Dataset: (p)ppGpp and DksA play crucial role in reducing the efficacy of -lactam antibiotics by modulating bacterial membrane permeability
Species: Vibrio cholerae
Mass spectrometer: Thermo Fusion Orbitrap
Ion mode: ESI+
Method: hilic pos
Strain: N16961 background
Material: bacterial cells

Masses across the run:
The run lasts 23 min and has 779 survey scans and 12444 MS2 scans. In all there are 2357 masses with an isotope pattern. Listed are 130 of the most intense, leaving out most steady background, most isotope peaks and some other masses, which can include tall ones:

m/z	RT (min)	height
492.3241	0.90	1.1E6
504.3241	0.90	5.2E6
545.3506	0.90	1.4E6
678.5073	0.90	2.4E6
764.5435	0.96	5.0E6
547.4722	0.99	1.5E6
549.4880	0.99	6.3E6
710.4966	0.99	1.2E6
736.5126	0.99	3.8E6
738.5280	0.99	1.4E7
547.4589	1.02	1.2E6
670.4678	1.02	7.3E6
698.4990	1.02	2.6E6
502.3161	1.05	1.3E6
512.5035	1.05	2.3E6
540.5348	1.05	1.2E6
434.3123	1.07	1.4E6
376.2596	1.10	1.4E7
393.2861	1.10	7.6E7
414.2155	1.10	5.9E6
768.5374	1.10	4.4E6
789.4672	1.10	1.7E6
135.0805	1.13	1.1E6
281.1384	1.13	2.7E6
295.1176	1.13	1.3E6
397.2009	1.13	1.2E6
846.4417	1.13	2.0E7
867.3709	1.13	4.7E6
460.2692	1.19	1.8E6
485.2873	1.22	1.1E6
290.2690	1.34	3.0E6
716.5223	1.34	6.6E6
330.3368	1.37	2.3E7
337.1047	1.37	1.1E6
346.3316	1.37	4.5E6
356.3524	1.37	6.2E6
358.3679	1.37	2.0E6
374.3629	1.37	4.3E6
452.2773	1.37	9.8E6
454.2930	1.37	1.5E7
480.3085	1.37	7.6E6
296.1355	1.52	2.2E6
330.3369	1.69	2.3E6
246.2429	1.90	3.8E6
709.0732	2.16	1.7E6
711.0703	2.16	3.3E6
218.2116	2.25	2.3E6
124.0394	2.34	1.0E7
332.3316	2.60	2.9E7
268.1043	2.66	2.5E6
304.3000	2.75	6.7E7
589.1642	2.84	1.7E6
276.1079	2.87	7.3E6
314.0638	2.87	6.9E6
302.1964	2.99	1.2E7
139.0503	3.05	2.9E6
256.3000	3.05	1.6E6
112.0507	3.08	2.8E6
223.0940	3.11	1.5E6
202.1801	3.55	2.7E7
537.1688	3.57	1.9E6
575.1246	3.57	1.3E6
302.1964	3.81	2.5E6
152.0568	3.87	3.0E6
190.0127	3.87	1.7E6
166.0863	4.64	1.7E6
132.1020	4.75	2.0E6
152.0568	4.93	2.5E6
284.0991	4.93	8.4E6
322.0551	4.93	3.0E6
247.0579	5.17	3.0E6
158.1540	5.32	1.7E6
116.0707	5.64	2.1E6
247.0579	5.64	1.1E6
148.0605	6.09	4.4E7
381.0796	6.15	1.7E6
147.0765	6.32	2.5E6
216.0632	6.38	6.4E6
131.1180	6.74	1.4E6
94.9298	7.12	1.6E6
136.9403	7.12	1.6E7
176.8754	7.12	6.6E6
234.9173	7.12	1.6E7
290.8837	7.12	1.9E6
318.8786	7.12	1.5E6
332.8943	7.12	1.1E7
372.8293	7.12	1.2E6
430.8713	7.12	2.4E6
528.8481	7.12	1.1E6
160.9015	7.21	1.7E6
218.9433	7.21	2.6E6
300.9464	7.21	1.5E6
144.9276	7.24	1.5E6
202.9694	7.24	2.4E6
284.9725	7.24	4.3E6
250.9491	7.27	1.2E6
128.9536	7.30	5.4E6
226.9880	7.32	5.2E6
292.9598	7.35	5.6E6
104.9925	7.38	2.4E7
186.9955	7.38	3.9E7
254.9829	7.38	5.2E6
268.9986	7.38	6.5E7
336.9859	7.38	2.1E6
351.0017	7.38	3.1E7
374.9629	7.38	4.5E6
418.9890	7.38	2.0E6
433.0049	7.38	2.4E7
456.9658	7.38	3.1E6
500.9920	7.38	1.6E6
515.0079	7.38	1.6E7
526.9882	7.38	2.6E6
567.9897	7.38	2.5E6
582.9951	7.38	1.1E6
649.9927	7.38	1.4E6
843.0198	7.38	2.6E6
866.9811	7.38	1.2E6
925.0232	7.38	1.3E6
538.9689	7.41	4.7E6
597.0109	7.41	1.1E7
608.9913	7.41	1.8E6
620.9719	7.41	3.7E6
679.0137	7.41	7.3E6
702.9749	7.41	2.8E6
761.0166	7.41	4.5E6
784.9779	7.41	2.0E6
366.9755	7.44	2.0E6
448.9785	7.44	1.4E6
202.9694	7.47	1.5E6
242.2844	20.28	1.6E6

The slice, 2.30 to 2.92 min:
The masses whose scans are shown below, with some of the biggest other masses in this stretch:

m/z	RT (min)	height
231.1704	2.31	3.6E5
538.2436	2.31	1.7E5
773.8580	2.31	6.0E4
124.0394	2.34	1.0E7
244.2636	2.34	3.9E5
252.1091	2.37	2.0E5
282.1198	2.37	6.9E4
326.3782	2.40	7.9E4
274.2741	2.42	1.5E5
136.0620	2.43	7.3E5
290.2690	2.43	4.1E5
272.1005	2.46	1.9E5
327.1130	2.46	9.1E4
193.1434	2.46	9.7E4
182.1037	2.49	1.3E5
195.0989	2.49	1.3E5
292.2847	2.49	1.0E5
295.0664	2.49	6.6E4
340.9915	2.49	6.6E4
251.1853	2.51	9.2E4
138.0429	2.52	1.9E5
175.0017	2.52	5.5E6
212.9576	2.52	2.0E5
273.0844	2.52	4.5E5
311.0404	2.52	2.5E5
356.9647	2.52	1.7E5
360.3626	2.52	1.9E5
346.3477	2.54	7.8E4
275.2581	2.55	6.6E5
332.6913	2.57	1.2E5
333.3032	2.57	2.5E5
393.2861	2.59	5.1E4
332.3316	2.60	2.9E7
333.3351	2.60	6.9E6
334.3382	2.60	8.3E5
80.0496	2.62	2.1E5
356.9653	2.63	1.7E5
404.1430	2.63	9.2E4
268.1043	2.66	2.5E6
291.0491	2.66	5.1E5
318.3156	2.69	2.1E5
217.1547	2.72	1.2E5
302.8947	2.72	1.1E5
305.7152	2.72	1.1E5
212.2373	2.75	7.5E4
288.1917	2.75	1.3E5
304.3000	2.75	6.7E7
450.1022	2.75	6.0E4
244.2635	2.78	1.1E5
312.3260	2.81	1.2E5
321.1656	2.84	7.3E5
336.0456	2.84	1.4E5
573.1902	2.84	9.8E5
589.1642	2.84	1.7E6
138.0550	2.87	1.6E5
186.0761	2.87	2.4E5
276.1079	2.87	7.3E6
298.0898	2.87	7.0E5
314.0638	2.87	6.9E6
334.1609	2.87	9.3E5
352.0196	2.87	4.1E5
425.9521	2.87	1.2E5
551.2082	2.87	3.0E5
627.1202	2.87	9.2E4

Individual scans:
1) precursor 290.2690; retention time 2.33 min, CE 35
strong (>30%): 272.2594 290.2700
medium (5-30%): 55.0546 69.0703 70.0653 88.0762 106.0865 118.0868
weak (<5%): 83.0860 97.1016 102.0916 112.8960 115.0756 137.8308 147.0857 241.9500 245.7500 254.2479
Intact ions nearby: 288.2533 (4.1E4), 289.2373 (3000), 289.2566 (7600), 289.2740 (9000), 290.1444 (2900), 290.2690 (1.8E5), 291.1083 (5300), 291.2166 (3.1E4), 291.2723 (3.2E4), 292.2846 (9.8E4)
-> Ion C16H36NO3+, likely [M+H]+ of C16H35NO3; structure open.
Peaks: m/z 290.2700 C16H36NO3+ precursor | m/z 272.2594 C16H34NO2+ (loss of H2O) | m/z 118.0868 C5H12NO2+ (loss of C11H24O) | m/z 115.0756 C6H11O2+ | m/z 106.0865 C4H12NO2+ (loss of C12H24O) | m/z 102.0916 C5H12NO+ (loss of C11H24O2) | m/z 97.1016 C7H13+ | m/z 88.0762 C4H10NO+ | m/z 83.0860 C6H11+ | m/z 70.0653 C4H8N+ | m/z 69.0703 C5H9+ | m/z 55.0546 C4H7+
Chance of each structure for C16H35NO3 [M+H]+: 0.14 1-[bis(2-hydroxyethyl)amino]dodecan-2-ol, CCCCCCCCCCC(O)CN(CCO)CCO | 0.86 something else

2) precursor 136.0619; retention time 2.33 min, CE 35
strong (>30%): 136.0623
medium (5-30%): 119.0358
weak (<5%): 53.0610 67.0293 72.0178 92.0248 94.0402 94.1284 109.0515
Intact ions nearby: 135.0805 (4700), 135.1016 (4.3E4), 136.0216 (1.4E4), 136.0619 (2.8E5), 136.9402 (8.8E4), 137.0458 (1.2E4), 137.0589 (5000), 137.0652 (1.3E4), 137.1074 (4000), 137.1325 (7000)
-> Level 2: Adenine | C5H5N5 | [M+H]+ | Nc1ncnc2nc[nH]c12.
Peaks: m/z 136.0623 C5H6N5+ precursor | m/z 119.0358 C5H3N4+ (loss of NH3) | m/z 109.0515 C4H5N4+ (loss of HCN) | m/z 94.0402 C4H4N3+ (loss of CH2N2) | m/z 92.0248 C4H2N3+ (loss of CH4N2) | m/z 67.0293 C3H3N2+ (loss of C2H3N3)

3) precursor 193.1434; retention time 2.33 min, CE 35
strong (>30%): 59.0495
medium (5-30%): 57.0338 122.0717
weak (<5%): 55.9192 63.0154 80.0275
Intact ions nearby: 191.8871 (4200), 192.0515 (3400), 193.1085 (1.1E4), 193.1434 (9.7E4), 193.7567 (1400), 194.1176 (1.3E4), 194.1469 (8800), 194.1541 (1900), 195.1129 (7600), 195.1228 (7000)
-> The ion is C9H21O4+.
Peaks: m/z 59.0495 C3H7O+ (loss of C6H14O3) | m/z 57.0338 C3H5O+
Chance of each structure for C9H20O4 [M+H]+: 0.26 2-[2-(2-hydroxypropoxy)propoxy]propan-1-ol, CC(O)COC(C)COC(C)CO | 0.03 CC(CO)OCCCOCCCO (in silico) | 0.03 CCOCCC(OCC)OCCO (in silico) | 0.68 something else

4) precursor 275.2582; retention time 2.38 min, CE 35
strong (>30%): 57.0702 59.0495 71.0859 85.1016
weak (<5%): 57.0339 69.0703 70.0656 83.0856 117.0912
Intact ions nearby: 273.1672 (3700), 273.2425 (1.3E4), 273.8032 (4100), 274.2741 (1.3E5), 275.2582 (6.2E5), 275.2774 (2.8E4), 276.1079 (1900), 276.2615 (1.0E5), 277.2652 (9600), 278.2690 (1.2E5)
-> Ion C16H35O3+, likely [M+H]+ of C16H34O3; structure open.
Peaks: m/z 117.0912 C6H13O2+ (loss of C10H22O) | m/z 85.1016 C6H13+ (loss of C10H22O3) | m/z 71.0859 C5H11+ | m/z 59.0495 C3H7O+ | m/z 57.0702 C4H9+
Chance of each structure for C16H34O3 [M+H]+: 0.11 1-(1-decoxypropan-2-yloxy)propan-2-ol, CCCCCCCCCCOCC(C)OCC(C)O | 0.08 CC(C)CCCC(C)CCOCC(C)OCC(C)O (in silico) | 0.81 something else

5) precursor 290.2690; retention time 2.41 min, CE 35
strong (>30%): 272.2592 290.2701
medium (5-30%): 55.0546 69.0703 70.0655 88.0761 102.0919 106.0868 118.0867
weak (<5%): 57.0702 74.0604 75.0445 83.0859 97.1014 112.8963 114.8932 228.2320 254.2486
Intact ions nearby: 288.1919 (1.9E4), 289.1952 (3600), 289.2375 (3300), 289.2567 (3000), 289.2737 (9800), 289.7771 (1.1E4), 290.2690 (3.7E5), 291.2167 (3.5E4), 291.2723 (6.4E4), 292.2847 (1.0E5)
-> Ion C16H36NO3+, likely [M+H]+ of C16H35NO3; structure open.
Peaks: m/z 290.2701 C16H36NO3+ precursor | m/z 272.2592 C16H34NO2+ (loss of H2O) | m/z 254.2486 C16H32NO+ (loss of 2 H2O) | m/z 118.0867 C5H12NO2+ (loss of C11H24O) | m/z 106.0868 C4H12NO2+ (loss of C12H24O) | m/z 102.0919 C5H12NO+ (loss of C11H24O2) | m/z 97.1014 C7H13+ | m/z 88.0761 C4H10NO+ | m/z 83.0859 C6H11+ | m/z 75.0445 C3H7O2+ | m/z 74.0604 C3H8NO+ | m/z 70.0655 C4H8N+ | m/z 69.0703 C5H9+ | m/z 55.0546 C4H7+
Chance of each structure for C16H35NO3 [M+H]+: 0.14 1-[bis(2-hydroxyethyl)amino]dodecan-2-ol, CCCCCCCCCCC(O)CN(CCO)CCO | 0.86 something else

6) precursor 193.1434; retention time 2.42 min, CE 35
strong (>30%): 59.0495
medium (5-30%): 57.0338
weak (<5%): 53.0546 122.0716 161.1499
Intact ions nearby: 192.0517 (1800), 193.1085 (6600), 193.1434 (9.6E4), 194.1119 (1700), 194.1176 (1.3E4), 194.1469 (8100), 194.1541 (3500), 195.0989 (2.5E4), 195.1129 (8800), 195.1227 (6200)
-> The ion is C9H21O4+.
Peaks: m/z 59.0495 C3H7O+ (loss of C6H14O3) | m/z 57.0338 C3H5O+

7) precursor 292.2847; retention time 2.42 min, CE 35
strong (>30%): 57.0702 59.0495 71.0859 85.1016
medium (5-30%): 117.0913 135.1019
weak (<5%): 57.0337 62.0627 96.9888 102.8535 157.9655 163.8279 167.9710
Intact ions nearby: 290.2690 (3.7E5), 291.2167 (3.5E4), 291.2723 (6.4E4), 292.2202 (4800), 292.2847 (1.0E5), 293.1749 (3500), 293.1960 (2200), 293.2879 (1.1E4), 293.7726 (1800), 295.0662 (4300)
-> Ion C16H38NO3+, likely [M+NH4]+ of C16H34O3; structure open.
Peaks: m/z 135.1019 C6H15O3+ (loss of C10H23N) | m/z 117.0913 C6H13O2+ | m/z 85.1016 C6H13+ | m/z 71.0859 C5H11+ | m/z 59.0495 C3H7O+ | m/z 57.0702 C4H9+

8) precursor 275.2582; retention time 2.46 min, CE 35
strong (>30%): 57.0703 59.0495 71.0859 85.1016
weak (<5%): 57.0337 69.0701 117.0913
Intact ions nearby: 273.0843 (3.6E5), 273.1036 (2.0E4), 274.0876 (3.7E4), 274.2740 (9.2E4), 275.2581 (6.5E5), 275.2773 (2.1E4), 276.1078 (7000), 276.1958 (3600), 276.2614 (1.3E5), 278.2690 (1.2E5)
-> Ion C16H35O3+, likely [M+H]+ of C16H34O3; structure open.
Peaks: m/z 117.0913 C6H13O2+ (loss of C10H22O) | m/z 85.1016 C6H13+ (loss of C10H22O3) | m/z 71.0859 C5H11+ | m/z 69.0701 C5H9+ | m/z 59.0495 C3H7O+ | m/z 57.0703 C4H9+
Chance of each structure for C16H34O3 [M+H]+: 0.11 1-(1-decoxypropan-2-yloxy)propan-2-ol, CCCCCCCCCCOCC(C)OCC(C)O | 0.08 CC(C)CCCC(C)CCOCC(C)OCC(C)O (in silico) | 0.81 something else

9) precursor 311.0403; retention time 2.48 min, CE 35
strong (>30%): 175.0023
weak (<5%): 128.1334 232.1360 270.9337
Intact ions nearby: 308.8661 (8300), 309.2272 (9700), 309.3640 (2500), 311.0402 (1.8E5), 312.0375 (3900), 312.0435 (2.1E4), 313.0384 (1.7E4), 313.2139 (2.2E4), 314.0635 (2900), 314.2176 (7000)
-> The ion is C10H8KN8O2+. This ion alone may not settle the call.
Peaks: m/z 175.0023 C5H4KN4O+ (loss of C5H4N4O)

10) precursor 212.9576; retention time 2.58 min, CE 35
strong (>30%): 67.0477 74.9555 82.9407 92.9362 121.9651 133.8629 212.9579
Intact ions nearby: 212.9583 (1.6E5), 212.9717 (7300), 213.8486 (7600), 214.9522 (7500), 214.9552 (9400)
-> Likely inorganic or metal-containing ion.

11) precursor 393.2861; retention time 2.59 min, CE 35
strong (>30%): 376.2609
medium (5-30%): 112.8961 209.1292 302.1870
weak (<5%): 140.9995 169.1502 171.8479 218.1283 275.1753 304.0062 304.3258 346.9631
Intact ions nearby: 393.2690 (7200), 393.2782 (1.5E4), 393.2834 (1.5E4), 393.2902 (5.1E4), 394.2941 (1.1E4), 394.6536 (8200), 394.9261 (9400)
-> [M+NH4]+ of C21H33N3O3; best candidate, uncertain: CC(C)(C)C(=O)Nc1cc(NC(=O)C(C)(C)C)cc(NC(=O)C(C)(C)C)c1. This scan alone may not settle the call. The spectrum may be mixed.
Peaks: m/z 376.2609 C21H34N3O3+ (loss of NH3) | m/z 209.1292 C11H17N2O2+ (loss of C10H20N2O)
Chance of each structure for C21H33N3O3 [M+NH4]+: 0.55 CC(C)(C)C(=O)Nc1cc(NC(=O)C(C)(C)C)cc(NC(=O)C(C)(C)C)c1 | 0.45 something else

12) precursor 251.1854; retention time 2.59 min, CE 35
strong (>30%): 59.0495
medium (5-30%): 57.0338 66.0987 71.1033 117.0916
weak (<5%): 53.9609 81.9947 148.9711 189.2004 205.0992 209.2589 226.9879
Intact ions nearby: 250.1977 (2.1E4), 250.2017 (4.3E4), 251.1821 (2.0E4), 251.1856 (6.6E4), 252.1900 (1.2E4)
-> Tentatively Tetrapropylene glycol, CC(O)COC(C)COC(C)COC(C)CO or a related isomer (C12H26O5, [M+H]+). Likely class: Organooxygen compounds.
Peaks: m/z 117.0916 C6H13O2+ (loss of C6H14O3) | m/z 59.0495 C3H7O+ (loss of C9H20O4) | m/z 57.0338 C3H5O+
Chance of each structure for C12H26O5 [M+H]+: 0.37 Tetrapropylene glycol, CC(O)COC(C)COC(C)COC(C)CO | 0.07 CC(O)COCC(C)OC(C)COCC(C)O | 0.06 1-[2-[2-(2-hydroxypropoxy)propoxy]propoxy]propan-2-ol, CC(O)COCC(C)OCC(C)OCC(C)O | 0.04 3-[3-[3-(3-hydroxypropoxy)propoxy]propoxy]propan-1-ol, OCCCOCCCOCCCOCCCO | 0.46 something else

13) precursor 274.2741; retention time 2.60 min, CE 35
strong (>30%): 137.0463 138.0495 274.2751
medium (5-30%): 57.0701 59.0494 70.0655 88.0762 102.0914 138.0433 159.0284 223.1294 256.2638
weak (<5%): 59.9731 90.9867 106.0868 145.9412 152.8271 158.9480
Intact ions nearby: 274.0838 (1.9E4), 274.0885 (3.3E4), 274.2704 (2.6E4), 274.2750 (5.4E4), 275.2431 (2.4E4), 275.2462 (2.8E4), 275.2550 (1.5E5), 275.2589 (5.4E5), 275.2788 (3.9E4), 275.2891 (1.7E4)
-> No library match. No formula scored well. The spectrum may be mixed.

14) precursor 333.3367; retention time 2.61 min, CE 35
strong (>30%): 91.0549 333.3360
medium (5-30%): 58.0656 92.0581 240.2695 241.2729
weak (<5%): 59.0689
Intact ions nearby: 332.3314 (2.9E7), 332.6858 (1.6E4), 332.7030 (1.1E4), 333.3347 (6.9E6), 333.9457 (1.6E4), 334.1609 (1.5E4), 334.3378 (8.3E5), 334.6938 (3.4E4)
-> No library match. No formula scored well.

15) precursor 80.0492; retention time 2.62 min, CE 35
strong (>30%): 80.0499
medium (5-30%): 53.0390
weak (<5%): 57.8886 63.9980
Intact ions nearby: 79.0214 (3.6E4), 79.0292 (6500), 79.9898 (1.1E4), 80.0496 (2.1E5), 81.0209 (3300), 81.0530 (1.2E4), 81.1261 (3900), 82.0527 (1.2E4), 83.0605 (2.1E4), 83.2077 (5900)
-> Ion formula probably C5H6N+. Possibly formed in the source.
Peaks: m/z 80.0499 C5H6N+ precursor | m/z 53.0390 C4H5+ (loss of HCN)

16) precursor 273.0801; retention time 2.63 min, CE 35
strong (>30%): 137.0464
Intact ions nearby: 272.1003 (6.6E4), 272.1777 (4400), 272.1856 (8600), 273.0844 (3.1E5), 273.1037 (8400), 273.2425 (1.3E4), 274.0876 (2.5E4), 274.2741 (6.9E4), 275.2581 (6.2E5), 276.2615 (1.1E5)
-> Elutes with scan 9, and the two masses fit one molecule, C10H8N8O2, as [M+K]+ there and [M+H]+ here. Without that clue: Possibly a dimer of the ion at 137.0464. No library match. Ranked ion formulas (unconfirmed): C13H13N4OS+, score 0.27.

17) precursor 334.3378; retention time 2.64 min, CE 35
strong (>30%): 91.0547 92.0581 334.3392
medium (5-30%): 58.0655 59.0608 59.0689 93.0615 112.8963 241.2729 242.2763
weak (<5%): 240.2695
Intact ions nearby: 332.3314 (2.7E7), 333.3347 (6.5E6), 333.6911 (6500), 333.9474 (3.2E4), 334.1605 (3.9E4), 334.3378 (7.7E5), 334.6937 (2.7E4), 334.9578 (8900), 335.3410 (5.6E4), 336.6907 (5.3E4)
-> Ion formula probably C23H42N+. What was isolated is the M+2 isotope of that ion.

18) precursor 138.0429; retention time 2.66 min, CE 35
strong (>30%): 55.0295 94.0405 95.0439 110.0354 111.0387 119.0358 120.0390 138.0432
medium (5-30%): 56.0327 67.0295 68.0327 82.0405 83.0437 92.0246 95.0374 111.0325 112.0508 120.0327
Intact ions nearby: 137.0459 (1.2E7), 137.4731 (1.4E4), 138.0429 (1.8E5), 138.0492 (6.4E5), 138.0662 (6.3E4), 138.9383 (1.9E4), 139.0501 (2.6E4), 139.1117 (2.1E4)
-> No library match. No formula scored well. The spectrum may be mixed.

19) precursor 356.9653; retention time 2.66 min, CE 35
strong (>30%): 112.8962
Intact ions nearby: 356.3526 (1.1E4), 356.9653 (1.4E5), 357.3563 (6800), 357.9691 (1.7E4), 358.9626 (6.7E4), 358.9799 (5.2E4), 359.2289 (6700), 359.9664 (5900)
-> Likely inorganic or metal-containing ion.

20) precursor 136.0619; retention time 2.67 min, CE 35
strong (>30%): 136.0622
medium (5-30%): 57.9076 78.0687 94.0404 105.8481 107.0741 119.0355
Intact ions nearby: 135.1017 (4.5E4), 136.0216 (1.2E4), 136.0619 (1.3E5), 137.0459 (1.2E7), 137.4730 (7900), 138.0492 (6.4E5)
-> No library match. No formula scored well. Neutral losses: NH3 to 119.0355.

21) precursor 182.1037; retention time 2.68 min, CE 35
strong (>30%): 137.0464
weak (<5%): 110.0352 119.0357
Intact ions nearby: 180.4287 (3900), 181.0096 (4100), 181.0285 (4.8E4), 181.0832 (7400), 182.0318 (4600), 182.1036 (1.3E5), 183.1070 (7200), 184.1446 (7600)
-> Ion formula probably C7H12N5O+.
Peaks: m/z 137.0464 C5H5N4O+ (loss of C2H7N)

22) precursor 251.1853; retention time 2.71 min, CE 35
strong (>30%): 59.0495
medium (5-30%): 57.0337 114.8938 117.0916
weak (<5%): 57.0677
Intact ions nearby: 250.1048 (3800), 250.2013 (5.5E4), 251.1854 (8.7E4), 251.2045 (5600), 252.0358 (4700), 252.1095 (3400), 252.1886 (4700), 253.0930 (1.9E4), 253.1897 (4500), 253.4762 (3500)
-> Tentatively Tetrapropylene glycol, CC(O)COC(C)COC(C)COC(C)CO or a related isomer (C12H26O5, [M+H]+).
Peaks: m/z 117.0916 C6H13O2+ (loss of C6H14O3) | m/z 59.0495 C3H7O+ (loss of C9H20O4) | m/z 57.0337 C3H5O+
Chance of each structure for C12H26O5 [M+H]+: 0.39 Tetrapropylene glycol, CC(O)COC(C)COC(C)COC(C)CO | 0.07 CC(O)COCC(C)OC(C)COCC(C)O | 0.06 1-[2-[2-(2-hydroxypropoxy)propoxy]propoxy]propan-2-ol, CC(O)COCC(C)OCC(C)OCC(C)O | 0.04 3-[3-[3-(3-hydroxypropoxy)propoxy]propoxy]propan-1-ol, OCCCOCCCOCCCOCCCO | 0.44 something else

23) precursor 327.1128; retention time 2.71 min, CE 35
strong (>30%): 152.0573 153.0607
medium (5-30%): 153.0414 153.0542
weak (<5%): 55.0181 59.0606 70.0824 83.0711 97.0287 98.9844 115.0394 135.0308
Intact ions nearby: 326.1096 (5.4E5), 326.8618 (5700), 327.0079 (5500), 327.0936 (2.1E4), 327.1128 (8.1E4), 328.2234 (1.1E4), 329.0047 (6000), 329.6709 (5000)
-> Ion formula probably C12H16N5O6+. What was isolated is the M+1 isotope of that ion.

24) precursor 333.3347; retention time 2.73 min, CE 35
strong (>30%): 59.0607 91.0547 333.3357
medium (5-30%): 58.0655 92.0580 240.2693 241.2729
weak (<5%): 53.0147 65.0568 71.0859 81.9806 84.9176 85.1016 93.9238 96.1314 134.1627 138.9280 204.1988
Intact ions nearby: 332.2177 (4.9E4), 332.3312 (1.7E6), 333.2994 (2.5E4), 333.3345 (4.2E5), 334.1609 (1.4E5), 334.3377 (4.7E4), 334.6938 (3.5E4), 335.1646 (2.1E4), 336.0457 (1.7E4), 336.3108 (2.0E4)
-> Likely Benzyl-dimethyl-tetradecylammonium, CCCCCCCCCCCCCC[N+](C)(C)Cc1ccccc1 or a close isomer (C23H42N, [M]+). Likely class: Benzene and substituted derivatives. What was isolated is the M+1 isotope of that ion.

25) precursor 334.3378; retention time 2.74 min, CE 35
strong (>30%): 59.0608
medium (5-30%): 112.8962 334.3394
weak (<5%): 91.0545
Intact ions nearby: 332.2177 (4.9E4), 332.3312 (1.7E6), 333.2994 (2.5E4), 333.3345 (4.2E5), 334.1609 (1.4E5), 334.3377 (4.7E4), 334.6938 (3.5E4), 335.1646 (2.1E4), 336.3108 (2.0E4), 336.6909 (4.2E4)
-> Ion formula probably C23H42N+. What was isolated is the M+2 isotope of that ion. The spectrum may be mixed.

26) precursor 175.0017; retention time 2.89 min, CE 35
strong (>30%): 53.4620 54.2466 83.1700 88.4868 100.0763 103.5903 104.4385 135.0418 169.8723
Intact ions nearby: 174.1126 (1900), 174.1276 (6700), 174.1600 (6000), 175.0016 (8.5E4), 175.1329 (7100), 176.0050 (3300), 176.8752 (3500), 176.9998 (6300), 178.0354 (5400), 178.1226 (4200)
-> Ion formula probably C5H4KN4O+. This ion alone may not settle the call. Some main peaks are unassigned, so the spectrum may be mixed.

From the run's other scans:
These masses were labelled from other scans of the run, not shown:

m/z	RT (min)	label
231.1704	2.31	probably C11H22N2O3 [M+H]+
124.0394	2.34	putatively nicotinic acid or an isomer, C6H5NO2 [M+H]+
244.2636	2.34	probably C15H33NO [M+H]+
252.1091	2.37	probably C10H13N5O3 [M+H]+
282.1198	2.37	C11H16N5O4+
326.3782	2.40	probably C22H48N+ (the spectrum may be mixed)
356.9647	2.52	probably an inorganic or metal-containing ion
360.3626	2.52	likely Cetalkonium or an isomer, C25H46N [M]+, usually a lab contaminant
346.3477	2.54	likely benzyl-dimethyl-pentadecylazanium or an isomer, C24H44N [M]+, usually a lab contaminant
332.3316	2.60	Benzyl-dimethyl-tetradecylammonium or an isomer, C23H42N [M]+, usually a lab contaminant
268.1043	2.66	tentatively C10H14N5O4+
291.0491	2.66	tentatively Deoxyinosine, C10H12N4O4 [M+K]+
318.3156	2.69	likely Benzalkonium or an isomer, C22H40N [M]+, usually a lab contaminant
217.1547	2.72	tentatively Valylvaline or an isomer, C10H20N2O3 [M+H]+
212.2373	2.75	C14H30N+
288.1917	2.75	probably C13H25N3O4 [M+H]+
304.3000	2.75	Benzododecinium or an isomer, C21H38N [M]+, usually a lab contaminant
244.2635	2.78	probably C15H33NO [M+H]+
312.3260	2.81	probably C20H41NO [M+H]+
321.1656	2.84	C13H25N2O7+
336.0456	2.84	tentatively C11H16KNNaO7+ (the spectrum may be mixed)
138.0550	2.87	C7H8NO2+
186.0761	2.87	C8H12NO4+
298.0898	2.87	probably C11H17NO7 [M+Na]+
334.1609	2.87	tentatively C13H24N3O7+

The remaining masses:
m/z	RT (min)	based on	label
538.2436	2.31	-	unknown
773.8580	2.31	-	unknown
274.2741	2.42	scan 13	unknown
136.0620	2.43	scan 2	putatively Adenine, C5H5N5 [M+H]+
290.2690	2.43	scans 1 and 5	probably C16H35NO3 [M+H]+
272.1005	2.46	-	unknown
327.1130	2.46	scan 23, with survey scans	probably an isotope peak of 326.1096
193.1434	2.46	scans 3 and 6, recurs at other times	C9H21O4+ (perhaps background, or a peak's tail)
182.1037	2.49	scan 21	tentatively C7H12N5O+
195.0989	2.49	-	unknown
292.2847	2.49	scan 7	probably C16H34O3 [M+NH4]+
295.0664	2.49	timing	probably [2M+Na]+ of the molecule that gives 175.0017 (tentatively C5H4N4O)
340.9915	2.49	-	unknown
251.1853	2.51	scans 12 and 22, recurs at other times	tentatively Tetrapropylene glycol or an isomer, C12H26O5 [M+H]+, usually a lab contaminant (perhaps background, or a peak's tail)
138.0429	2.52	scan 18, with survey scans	probably an isotope peak of 137.0459
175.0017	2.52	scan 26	tentatively C5H4KN4O+ (the spectrum may be mixed), which with 273.0844, 295.0664 and 311.0404 fits [M+K]+ of C5H4N4O
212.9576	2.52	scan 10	probably an inorganic or metal-containing ion
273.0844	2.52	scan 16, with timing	probably [2M+H]+ of the molecule that gives 175.0017 (tentatively C5H4N4O)
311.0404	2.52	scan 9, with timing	probably [2M+K]+ of the molecule that gives 175.0017 (tentatively C5H4N4O)
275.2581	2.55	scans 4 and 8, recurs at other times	probably C16H34O3 [M+H]+ (perhaps background, or a peak's tail)
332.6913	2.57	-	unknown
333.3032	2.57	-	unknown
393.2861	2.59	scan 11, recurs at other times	tentatively CC(C)(C)C(=O)Nc1cc(NC(=O)C(C)(C)C)cc(NC(=O)C(C)(C)C)c1, C21H33N3O3 [M+NH4]+ (the spectrum may be mixed), usually a lab contaminant (perhaps background, or a peak's tail)
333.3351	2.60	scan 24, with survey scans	probably an isotope peak of 332.3316
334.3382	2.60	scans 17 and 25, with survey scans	probably an isotope peak of 332.3316
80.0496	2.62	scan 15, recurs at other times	tentatively C5H6N+ (perhaps background, or a peak's tail)
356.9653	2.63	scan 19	probably an inorganic or metal-containing ion
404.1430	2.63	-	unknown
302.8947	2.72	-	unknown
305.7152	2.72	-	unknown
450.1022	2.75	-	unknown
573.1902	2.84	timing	probably [2M+Na]+ of the molecule that gives 298.0898 (C11H17NO7)
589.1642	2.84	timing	probably [2M+K]+ of the molecule that gives 298.0898 (C11H17NO7)
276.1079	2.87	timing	probably [M+H]+ of the molecule that gives 298.0898 (C11H17NO7)
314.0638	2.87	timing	probably [M+K]+ of the molecule that gives 298.0898 (C11H17NO7)
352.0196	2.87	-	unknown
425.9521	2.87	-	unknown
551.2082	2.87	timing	probably [2M+H]+ of the molecule that gives 298.0898 (C11H17NO7)
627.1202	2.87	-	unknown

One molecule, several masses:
- At 2.52 min, 4 masses probably come from one molecule, C5H4N4O: 175.0017 [M+K]+, 273.0844 [2M+H]+, 295.0664 [2M+Na]+ and 311.0404 [2M+K]+.
- At 2.87 min, 6 masses probably come from one molecule, C11H17NO7: 298.0898 [M+Na]+, 276.1079 [M+H]+, 314.0638 [M+K]+, 551.2082 [2M+H]+, 573.1902 [2M+Na]+ and 589.1642 [2M+K]+.